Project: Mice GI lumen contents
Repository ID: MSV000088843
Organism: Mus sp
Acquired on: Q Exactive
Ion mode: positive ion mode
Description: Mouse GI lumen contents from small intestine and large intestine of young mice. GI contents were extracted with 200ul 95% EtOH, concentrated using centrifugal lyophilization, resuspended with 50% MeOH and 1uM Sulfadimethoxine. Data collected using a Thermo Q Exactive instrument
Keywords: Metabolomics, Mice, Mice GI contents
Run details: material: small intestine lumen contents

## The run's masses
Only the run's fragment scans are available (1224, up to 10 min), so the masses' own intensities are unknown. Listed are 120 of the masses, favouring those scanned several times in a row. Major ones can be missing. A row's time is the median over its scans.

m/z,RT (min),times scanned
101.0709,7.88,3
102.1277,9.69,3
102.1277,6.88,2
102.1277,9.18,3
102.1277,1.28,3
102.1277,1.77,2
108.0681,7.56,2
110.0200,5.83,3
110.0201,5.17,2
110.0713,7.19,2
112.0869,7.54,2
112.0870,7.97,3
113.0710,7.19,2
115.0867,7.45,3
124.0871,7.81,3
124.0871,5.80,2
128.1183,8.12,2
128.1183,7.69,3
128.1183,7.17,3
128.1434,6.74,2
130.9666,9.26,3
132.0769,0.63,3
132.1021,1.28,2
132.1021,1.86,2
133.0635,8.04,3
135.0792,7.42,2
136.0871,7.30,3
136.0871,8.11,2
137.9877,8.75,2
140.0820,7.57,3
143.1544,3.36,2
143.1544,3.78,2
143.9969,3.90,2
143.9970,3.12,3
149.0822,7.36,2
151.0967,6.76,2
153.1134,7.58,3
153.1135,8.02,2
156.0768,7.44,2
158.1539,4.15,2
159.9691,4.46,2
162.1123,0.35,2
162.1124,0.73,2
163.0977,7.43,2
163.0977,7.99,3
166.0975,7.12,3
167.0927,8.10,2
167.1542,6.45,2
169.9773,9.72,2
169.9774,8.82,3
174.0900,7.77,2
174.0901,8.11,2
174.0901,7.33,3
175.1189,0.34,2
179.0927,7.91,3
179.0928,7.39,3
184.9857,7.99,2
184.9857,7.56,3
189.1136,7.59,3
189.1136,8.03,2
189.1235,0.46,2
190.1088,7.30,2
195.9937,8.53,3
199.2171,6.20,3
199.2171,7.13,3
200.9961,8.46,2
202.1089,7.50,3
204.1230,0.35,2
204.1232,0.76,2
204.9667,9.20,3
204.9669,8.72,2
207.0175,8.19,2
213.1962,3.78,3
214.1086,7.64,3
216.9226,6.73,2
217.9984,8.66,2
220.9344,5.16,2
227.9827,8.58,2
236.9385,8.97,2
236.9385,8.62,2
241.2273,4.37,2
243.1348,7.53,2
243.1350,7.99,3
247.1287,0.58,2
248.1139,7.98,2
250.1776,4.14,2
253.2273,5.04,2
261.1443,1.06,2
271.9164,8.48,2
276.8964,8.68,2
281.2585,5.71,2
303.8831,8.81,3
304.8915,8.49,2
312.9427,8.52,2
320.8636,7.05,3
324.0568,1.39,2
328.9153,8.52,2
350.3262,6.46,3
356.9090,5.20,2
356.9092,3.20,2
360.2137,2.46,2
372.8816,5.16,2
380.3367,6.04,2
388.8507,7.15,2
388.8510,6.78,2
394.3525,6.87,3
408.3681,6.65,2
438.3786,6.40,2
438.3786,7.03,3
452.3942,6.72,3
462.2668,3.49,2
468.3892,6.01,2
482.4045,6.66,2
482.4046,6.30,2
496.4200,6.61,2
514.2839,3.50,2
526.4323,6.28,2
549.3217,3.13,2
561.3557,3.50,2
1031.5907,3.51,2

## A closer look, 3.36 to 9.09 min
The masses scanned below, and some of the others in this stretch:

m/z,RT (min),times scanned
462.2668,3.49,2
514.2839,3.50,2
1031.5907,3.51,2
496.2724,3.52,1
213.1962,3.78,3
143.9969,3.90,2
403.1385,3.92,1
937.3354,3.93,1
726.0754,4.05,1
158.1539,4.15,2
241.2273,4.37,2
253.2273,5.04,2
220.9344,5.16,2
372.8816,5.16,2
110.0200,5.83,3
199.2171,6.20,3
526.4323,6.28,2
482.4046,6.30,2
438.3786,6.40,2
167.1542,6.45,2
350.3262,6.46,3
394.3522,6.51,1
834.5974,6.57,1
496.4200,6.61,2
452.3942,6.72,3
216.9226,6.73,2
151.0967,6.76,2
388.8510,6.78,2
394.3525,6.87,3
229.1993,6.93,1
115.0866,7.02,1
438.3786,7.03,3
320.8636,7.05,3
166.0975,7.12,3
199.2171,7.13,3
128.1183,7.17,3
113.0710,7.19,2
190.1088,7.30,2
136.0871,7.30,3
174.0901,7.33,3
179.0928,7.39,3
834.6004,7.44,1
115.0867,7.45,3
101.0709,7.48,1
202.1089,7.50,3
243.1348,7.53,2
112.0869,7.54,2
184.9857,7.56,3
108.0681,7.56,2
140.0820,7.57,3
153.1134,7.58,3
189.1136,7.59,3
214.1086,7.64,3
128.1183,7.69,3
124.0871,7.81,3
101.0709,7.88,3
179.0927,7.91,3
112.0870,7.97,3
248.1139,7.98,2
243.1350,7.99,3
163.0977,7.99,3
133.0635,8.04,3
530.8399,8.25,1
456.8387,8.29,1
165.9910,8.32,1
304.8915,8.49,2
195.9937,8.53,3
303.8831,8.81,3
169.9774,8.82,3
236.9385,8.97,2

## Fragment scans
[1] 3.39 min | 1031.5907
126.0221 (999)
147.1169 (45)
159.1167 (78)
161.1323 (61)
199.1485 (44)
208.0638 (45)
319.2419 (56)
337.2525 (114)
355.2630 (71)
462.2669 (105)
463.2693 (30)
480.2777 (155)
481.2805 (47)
Composition C52H91N2O14S2+; not identified further. (p = 1.00). Class: Steroids and steroid derivatives.
Fragment ions:
  126.0221 = C2H8NO3S+
  147.1169 = C11H15+
  159.1167 = C12H15+
  161.1323 = C12H17+
  199.1485 = C15H19+
  208.0638 = C7H14NO4S+
  355.2630 = C24H35O2+
  462.2669 = C26H40NO4S+
  480.2777 = C26H42NO5S+

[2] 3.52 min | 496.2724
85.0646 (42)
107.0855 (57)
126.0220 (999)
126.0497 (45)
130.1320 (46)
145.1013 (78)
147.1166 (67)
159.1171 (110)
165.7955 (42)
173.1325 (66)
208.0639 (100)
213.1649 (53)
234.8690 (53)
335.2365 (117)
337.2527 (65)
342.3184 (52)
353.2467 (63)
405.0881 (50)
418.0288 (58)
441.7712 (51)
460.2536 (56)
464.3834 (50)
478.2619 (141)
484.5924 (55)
Composition C26H42NO6S+; not identified further. (p = 0.99). Class: Steroids and steroid derivatives.
Fragment ions:
  85.0646 = C5H9O+
  107.0855 = C8H11+
  126.0220 = C2H8NO3S+
  145.1013 = C11H13+
  147.1166 = C11H15+
  159.1171 = C12H15+
  173.1325 = C13H17+
  208.0639 = C7H14NO4S+
  335.2365 = C24H31O+
  337.2527 = C24H33O+
  353.2467 = C24H33O2+
  478.2619 = C26H40NO5S+ (loss of H2O)

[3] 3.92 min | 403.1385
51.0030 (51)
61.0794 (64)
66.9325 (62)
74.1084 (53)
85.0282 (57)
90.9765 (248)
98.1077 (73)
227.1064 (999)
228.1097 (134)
Best ion formula, uncertain: C21H23O8+. (p = 0.59).
Fragment ions:
  85.0282 = C4H5O2+
  227.1064 = C15H15O2+

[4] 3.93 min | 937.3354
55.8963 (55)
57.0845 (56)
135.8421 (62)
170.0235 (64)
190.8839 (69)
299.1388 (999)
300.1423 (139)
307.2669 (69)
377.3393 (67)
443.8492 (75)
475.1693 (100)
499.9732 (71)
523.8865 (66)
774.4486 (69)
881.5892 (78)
Tentatively Bilirubin diglucuronide, C=CC1=C(C)C(=Cc2[nH]c(Cc3[nH]c(C=C4NC(=O)C(C)=C4C=C)c(C)c3CCC(=O)OC3OC(C(=O)O)C(O)C(O)C3O)c(CCC(=O)OC3OC(C(=O)O)C(O)C(O)C3O)c2C)NC1=O or a related isomer (C45H52N4O18, [M+H]+). (p = 0.52).
Ranked candidates for C45H52N4O18 [M+H]+:
  0.36 Bilirubin diglucuronide, C=CC1=C(C)C(=Cc2[nH]c(Cc3[nH]c(C=C4NC(=O)C(C)=C4C=C)c(C)c3CCC(=O)OC3OC(C(=O)O)C(O)C(O)C3O)c(CCC(=O)OC3OC(C(=O)O)C(O)C(O)C3O)c2C)NC1=O
  0.64 something else
Fragment ions:
  299.1388 = C17H19N2O3+
  475.1693 = C35H23O2+

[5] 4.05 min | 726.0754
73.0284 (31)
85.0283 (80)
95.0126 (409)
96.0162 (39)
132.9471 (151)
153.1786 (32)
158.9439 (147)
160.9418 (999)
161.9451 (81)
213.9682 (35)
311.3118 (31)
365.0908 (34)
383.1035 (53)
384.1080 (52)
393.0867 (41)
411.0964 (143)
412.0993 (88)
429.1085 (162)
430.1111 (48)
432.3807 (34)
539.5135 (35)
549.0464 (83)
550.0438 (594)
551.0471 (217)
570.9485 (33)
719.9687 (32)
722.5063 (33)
Losses from the precursor: C6H8O6 to 550.0438. Small ions: 95.0126 C5H3O2+, 85.0283 C4H5O2+. Formula: undetermined. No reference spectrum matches.

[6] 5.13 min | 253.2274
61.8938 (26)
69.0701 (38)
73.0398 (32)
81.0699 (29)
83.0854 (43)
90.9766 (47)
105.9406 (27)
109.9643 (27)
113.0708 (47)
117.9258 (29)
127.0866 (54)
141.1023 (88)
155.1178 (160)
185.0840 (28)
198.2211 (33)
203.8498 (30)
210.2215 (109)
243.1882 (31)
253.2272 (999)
Best ion formula, uncertain: C15H29N2O+. (p = 0.65).
Ranked candidates:
  0.08 CC1(C)C2CCC(C2)C1(C)NC(=O)C[N+](C)(C)C as [M]+
  0.04 5-dodecyl-1,2-oxazol-3-amine, CCCCCCCCCCCCc1cc(N)no1 as [M+H]+
  0.04 CCC1NC(CC)N(CC2C(C)(C)C2(C)C)C1=O as [M+H]+
  0.84 something else
Fragment ions:
  69.0701 = C5H9+
  73.0398 = C2H5N2O+
  81.0699 = C6H9+
  83.0854 = C6H11+
  113.0708 = C5H9N2O+
  127.0866 = C6H11N2O+
  141.1023 = C7H13N2O+
  155.1178 = C8H15N2O+ (loss of C7H14)
  198.2211 = C13H28N+ (loss of C2HNO)
  210.2215 = C14H28N+ (loss of HNCO)
  253.2272 = C15H29N2O+ (precursor)

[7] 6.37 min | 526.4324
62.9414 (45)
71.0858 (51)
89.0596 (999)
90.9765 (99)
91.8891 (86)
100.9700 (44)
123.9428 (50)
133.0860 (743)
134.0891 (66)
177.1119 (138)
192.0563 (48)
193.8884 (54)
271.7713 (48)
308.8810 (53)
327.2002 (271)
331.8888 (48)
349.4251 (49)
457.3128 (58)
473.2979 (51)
Ion C27H60NO8+, likely [M+NH4]+ of C27H56O8; structure open. (p = 0.95). Class: Organooxygen compounds.
Ranked candidates for C27H56O8 [M+NH4]+:
  0.19 CCCCCCCCCCCCCOCCOCCOCCOCCOCCOCCOCCO
  0.10 CCCCCCCCCCCC(C)OCCOCCOCCOCCOCCOCCOCCO (in silico)
  0.71 something else
Fragment ions:
  71.0858 = C5H11+

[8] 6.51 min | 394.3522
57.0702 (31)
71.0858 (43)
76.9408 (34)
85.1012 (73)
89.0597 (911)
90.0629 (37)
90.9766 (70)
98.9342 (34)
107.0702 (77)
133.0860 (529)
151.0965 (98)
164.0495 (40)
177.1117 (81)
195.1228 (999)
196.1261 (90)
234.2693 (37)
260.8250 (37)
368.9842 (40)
Ion C21H48NO5+, likely [M+NH4]+ of C21H44O5; structure open. (p = 0.98). Class: Organooxygen compounds.
Ranked candidates for C21H44O5 [M+NH4]+:
  0.13 2-[2-[2-(2-tridecoxyethoxy)ethoxy]ethoxy]ethanol, CCCCCCCCCCCCCOCCOCCOCCOCCO
  0.06 2-[2-[2-(2-tridecan-7-yloxyethoxy)ethoxy]ethoxy]ethanol, CCCCCCC(CCCCCC)OCCOCCOCCOCCO
  0.04 CCCCCCCCCCCC(C)OCCOCCOCCOCCO (in silico)
  0.77 something else
Fragment ions:
  71.0858 = C5H11+
  85.1012 = C6H13+
  107.0702 = C4H11O3+
  151.0965 = C6H15O4+
  195.1228 = C8H19O5+

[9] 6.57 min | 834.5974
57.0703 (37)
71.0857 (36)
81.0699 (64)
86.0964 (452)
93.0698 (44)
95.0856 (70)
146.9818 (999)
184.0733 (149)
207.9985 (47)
Best ion formula, uncertain: C46H86NNaO8P+. (p = 0.63). Class: Glycerophospholipids.
Fragment ions:
  81.0699 = C6H9+
  86.0964 = C5H12N+
  93.0698 = C7H9+
  95.0856 = C7H11+
  146.9818 = C2H5NaO4P+
  207.9985 = C3H8NNaO6P+

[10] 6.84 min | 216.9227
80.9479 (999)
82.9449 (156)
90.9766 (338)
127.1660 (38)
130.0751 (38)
Probably not a sample metabolite as such: salt cluster ion, C2O2ClF3Na3+. (p = 0.97)

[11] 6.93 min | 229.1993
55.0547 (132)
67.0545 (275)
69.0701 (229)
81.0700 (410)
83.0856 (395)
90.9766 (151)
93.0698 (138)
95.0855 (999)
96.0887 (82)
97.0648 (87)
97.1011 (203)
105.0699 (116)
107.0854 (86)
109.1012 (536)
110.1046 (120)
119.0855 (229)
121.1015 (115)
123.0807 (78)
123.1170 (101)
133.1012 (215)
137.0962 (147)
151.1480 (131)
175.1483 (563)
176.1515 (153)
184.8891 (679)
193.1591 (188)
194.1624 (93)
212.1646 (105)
Ion C13H26NO2+, likely [M+H]+ of C13H25NO2; structure open. What was isolated is the M+1 isotope of that ion. (p = 0.79)

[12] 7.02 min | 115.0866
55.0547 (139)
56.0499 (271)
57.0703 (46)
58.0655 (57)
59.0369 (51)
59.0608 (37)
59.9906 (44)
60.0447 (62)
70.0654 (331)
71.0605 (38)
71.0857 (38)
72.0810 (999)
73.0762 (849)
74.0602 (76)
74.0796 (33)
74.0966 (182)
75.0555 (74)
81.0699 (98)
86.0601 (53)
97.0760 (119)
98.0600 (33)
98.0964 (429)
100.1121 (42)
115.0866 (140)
Ion C5H11N2O+, likely [M+H]+ of C5H10N2O; structure open. (p = 0.87).
Fragment ions:
  55.0547 = C4H7+ (loss of CH4N2O)
  56.0499 = C3H6N+ (loss of C2H5NO)
  57.0703 = C4H9+ (loss of CH2N2O)
  58.0655 = C3H8N+ (loss of C2H3NO)
  60.0447 = C2H6NO+ (loss of C3H5N)
  70.0654 = C4H8N+ (loss of CH3NO)
  72.0810 = C4H10N+ (loss of HNCO)
  73.0762 = C3H9N2+ (loss of C2H2O)
  74.0602 = C3H8NO+ (loss of C2H3N)
  75.0555 = C2H7N2O+ (loss of C3H4)
  86.0601 = C4H8NO+ (loss of CH3N)
  97.0760 = C5H9N2+ (loss of H2O)
  115.0866 = C5H11N2O+ (precursor)

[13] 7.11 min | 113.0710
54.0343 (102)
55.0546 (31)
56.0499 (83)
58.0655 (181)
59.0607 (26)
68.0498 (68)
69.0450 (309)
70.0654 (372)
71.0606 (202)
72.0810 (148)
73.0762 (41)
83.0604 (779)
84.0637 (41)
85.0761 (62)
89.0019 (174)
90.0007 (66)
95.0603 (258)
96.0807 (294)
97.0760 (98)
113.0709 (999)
Ion C5H9N2O+, likely [M+H]+ of C5H8N2O; structure open. (p = 0.76).
Fragment ions:
  54.0343 = C3H4N+ (loss of C2H5NO)
  56.0499 = C3H6N+ (loss of C2H3NO)
  58.0655 = C3H8N+ (loss of C2HNO)
  68.0498 = C4H6N+ (loss of CH3NO)
  69.0450 = C3H5N2+ (loss of C2H4O)
  70.0654 = C4H8N+ (loss of HNCO)
  71.0606 = C3H7N2+ (loss of C2H2O)
  83.0604 = C4H7N2+ (loss of CH2O)
  85.0761 = C4H9N2+ (loss of CO)
  95.0603 = C5H7N2+ (loss of H2O)
  113.0709 = C5H9N2O+ (precursor)

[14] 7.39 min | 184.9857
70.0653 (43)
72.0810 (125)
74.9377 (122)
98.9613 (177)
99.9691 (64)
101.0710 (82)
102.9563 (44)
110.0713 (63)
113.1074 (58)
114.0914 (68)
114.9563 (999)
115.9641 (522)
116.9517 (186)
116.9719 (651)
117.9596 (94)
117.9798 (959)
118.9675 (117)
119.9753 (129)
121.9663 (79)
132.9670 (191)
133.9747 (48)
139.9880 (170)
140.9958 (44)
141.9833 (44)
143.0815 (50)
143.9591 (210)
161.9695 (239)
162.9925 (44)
Likely inorganic or metal-containing ion. A better scan would help confirm this. (p = 0.78)

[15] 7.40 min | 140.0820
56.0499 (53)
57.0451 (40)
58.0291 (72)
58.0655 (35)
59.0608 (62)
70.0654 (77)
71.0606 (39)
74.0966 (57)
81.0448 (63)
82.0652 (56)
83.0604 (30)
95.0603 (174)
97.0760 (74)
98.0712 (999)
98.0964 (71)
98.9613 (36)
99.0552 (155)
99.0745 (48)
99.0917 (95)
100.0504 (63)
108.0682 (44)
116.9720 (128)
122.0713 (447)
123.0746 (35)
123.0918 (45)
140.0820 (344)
Ion C6H10N3O+, likely [M+H]+ of C6H9N3O; structure open. (p = 0.85).
Fragment ions:
  56.0499 = C3H6N+ (loss of C3H4N2O)
  57.0451 = C2H5N2+ (loss of C4H5NO)
  58.0291 = C2H4NO+ (loss of C4H6N2)
  59.0608 = C2H7N2+ (loss of C4H3NO)
  70.0654 = C4H8N+ (loss of C2H2N2O)
  81.0448 = C4H5N2+ (loss of C2H5NO)
  82.0652 = C5H8N+ (loss of CH2N2O)
  95.0603 = C5H7N2+ (loss of CH3NO)
  97.0760 = C5H9N2+ (loss of HNCO)
  98.0712 = C4H8N3+ (loss of C2H2O)
  99.0552 = C4H7N2O+ (loss of C2H3N)
  100.0504 = C3H6N3O+ (loss of C3H4)
  122.0713 = C6H8N3+ (loss of H2O)
  140.0820 = C6H10N3O+ (precursor)

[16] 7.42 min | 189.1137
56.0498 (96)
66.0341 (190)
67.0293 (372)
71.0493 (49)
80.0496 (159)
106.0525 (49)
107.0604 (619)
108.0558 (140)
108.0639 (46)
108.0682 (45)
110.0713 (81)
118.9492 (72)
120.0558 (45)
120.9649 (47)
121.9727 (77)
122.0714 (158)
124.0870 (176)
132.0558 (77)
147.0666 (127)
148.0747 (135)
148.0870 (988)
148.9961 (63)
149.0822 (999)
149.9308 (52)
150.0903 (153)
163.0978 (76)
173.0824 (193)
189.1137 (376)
Best ion formula, uncertain: C10H13N4+. (p = 0.69).
Fragment ions:
  56.0498 = C3H6N+
  66.0341 = C4H4N+
  67.0293 = C3H3N2+
  80.0496 = C5H6N+
  107.0604 = C6H7N2+ (loss of C4H6N2)
  108.0558 = C5H6N3+ (loss of C5H7N)
  110.0713 = C5H8N3+ (loss of C5H5N)
  120.0558 = C6H6N3+ (loss of C4H7N)
  122.0714 = C6H8N3+ (loss of C4H5N)
  124.0870 = C6H10N3+ (loss of C4H3N)
  132.0558 = C7H6N3+ (loss of C3H7N)
  147.0666 = C7H7N4+ (loss of C3H6)
  148.0747 = C7H8N4+•
  148.0870 = C8H10N3+ (loss of C2H3N)
  149.0822 = C7H9N4+ (loss of C3H4)
  150.0903 = C7H10N4+•
  163.0978 = C8H11N4+ (loss of C2H2)
  173.0824 = C9H9N4+ (loss of CH4)
  189.1137 = C10H13N4+ (precursor)

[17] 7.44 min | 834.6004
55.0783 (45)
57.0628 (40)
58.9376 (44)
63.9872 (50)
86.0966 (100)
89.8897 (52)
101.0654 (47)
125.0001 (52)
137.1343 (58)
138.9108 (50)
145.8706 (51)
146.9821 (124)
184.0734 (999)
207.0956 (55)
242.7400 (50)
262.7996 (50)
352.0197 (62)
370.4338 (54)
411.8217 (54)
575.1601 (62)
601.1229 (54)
Lipid PC 40:6 (C48H84NO8P, [M+H]+); chains and positions are not fixed. A better scan would help confirm this. (p = 0.93).
Fragment ions:
  86.0966 = C5H12N+
  125.0001 = C2H6O4P+
  184.0734 = C5H15NO4P+

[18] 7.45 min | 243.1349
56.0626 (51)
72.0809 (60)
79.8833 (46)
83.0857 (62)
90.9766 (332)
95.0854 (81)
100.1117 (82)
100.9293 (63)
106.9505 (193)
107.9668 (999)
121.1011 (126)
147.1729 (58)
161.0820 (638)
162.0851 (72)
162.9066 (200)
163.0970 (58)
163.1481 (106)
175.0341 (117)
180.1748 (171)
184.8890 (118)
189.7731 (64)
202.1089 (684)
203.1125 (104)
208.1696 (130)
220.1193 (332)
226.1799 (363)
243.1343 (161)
Composition C12H15N6+; not identified further. This ion alone may not settle the call. Some main peaks are unassigned, so the spectrum may be mixed.

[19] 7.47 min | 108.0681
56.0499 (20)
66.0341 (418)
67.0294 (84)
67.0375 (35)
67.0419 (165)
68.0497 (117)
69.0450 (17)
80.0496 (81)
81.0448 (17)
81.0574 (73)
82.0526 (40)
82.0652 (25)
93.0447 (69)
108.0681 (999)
Losses from the precursor: HCN to 81.0574. Small ions: 93.0447 C5H5N2+, 80.0496 C5H6N+, 68.0497 C4H6N+, 67.0294 C3H3N2+, 66.0341 C4H4N+. Formula: undetermined. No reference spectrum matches.

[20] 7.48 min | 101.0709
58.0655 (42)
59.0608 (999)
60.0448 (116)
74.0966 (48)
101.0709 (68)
Ion C4H9N2O+, likely [M+H]+ of C4H8N2O; structure open. (p = 0.81).
Fragment ions:
  58.0655 = C3H8N+ (loss of HNCO)
  59.0608 = C2H7N2+ (loss of C2H2O)
  60.0448 = C2H6NO+ (loss of C2H3N)
  101.0709 = C4H9N2O+ (precursor)

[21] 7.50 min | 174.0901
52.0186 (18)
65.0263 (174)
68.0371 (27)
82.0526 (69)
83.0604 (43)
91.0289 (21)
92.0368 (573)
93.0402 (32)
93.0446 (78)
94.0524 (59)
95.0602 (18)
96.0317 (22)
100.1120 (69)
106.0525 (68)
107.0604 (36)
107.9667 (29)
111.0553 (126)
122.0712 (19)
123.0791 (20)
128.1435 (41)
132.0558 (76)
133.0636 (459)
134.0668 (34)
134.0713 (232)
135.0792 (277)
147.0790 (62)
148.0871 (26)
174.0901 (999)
Losses from the precursor: HCN to 147.0790. Small ions: 134.0713 C7H8N3+, 132.0558 C7H6N3+, 107.0604 C6H7N2+, 100.1120 C6H14N+. Formula: undetermined. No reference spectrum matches.

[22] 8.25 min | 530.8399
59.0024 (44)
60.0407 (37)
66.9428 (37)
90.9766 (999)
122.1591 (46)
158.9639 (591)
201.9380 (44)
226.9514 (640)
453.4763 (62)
Probably not a sample metabolite as such: salt cluster ion, C5H9O12Cl2Na7K+. (p = 0.85)

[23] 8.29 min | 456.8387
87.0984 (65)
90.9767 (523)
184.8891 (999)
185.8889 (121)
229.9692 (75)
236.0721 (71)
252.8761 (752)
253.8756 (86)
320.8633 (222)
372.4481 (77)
Likely inorganic or metal-containing ion. (p = 0.80)

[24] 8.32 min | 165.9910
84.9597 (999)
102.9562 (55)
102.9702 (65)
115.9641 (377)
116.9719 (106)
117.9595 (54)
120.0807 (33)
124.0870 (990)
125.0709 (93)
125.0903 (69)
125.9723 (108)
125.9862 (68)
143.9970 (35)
Likely inorganic or metal-containing ion. A better scan would help confirm this. (p = 0.78)

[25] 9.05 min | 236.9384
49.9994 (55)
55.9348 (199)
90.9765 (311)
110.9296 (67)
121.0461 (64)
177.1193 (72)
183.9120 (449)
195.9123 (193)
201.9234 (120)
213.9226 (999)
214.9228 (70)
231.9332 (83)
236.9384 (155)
Likely inorganic or metal-containing ion. (p = 0.80)

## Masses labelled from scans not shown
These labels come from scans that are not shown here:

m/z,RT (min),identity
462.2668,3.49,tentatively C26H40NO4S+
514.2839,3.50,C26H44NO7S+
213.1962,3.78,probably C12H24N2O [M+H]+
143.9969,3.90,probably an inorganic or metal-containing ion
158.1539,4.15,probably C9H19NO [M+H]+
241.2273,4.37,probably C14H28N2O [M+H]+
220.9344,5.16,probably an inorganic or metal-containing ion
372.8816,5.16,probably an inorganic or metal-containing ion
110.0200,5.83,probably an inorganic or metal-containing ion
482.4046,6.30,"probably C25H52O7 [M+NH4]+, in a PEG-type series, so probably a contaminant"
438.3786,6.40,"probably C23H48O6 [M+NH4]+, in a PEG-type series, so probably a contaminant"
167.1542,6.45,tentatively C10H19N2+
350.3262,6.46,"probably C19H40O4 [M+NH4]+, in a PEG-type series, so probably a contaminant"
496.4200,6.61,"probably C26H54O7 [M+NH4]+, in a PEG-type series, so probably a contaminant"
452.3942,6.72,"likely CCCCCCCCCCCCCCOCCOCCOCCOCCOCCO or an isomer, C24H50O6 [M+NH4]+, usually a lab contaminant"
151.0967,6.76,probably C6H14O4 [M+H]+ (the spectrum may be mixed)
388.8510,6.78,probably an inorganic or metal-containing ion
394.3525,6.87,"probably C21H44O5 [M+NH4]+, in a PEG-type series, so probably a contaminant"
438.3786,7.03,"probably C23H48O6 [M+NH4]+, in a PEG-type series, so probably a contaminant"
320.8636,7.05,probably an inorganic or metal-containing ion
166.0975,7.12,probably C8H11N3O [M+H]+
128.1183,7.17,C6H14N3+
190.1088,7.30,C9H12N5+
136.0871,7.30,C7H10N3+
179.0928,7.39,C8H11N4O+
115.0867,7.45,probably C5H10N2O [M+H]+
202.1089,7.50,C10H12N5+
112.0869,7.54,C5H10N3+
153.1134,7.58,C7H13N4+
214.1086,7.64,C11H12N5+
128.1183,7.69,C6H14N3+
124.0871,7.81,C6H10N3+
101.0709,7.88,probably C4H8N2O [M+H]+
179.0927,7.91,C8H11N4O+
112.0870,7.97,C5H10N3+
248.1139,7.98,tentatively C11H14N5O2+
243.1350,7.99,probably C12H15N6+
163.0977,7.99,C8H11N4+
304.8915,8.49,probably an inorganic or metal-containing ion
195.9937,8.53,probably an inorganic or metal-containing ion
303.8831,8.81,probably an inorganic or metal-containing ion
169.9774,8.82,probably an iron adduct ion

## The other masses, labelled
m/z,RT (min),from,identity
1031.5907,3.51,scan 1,C52H91N2O14S2+
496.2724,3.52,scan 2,C26H42NO6S+
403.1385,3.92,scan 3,tentatively C21H23O8+
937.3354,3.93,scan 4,"tentatively Bilirubin diglucuronide or an isomer, C45H52N4O18 [M+H]+"
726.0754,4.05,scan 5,unlabelled
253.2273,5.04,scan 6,tentatively C15H29N2O+
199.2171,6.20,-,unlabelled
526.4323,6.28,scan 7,"probably C27H56O8 [M+NH4]+, in a PEG-type series, so probably a contaminant"
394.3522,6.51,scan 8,"probably C21H44O5 [M+NH4]+, in a PEG-type series, so probably a contaminant"
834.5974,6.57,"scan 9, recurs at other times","tentatively C46H86NNaO8P+ (perhaps background, or a peak's tail)"
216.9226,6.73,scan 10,probably a salt cluster ion
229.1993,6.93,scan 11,perhaps an isotope peak of C13H26NO2+
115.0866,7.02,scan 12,probably C5H10N2O [M+H]+
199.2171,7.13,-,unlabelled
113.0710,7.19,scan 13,probably C5H8N2O [M+H]+
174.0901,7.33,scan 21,unlabelled
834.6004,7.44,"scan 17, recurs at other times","likely PC 40:6, C48H84NO8P [M+H]+ (perhaps background, or a peak's tail)"
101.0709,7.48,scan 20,probably C4H8N2O [M+H]+
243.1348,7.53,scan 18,probably C12H15N6+ (the spectrum may be mixed)
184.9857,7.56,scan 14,probably an inorganic or metal-containing ion
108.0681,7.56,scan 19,unlabelled
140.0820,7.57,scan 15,probably C6H9N3O [M+H]+
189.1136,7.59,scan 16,tentatively C10H13N4+
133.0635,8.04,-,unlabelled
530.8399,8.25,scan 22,probably a salt cluster ion
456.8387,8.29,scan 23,probably an inorganic or metal-containing ion
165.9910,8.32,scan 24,probably an inorganic or metal-containing ion
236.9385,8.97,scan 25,probably an inorganic or metal-containing ion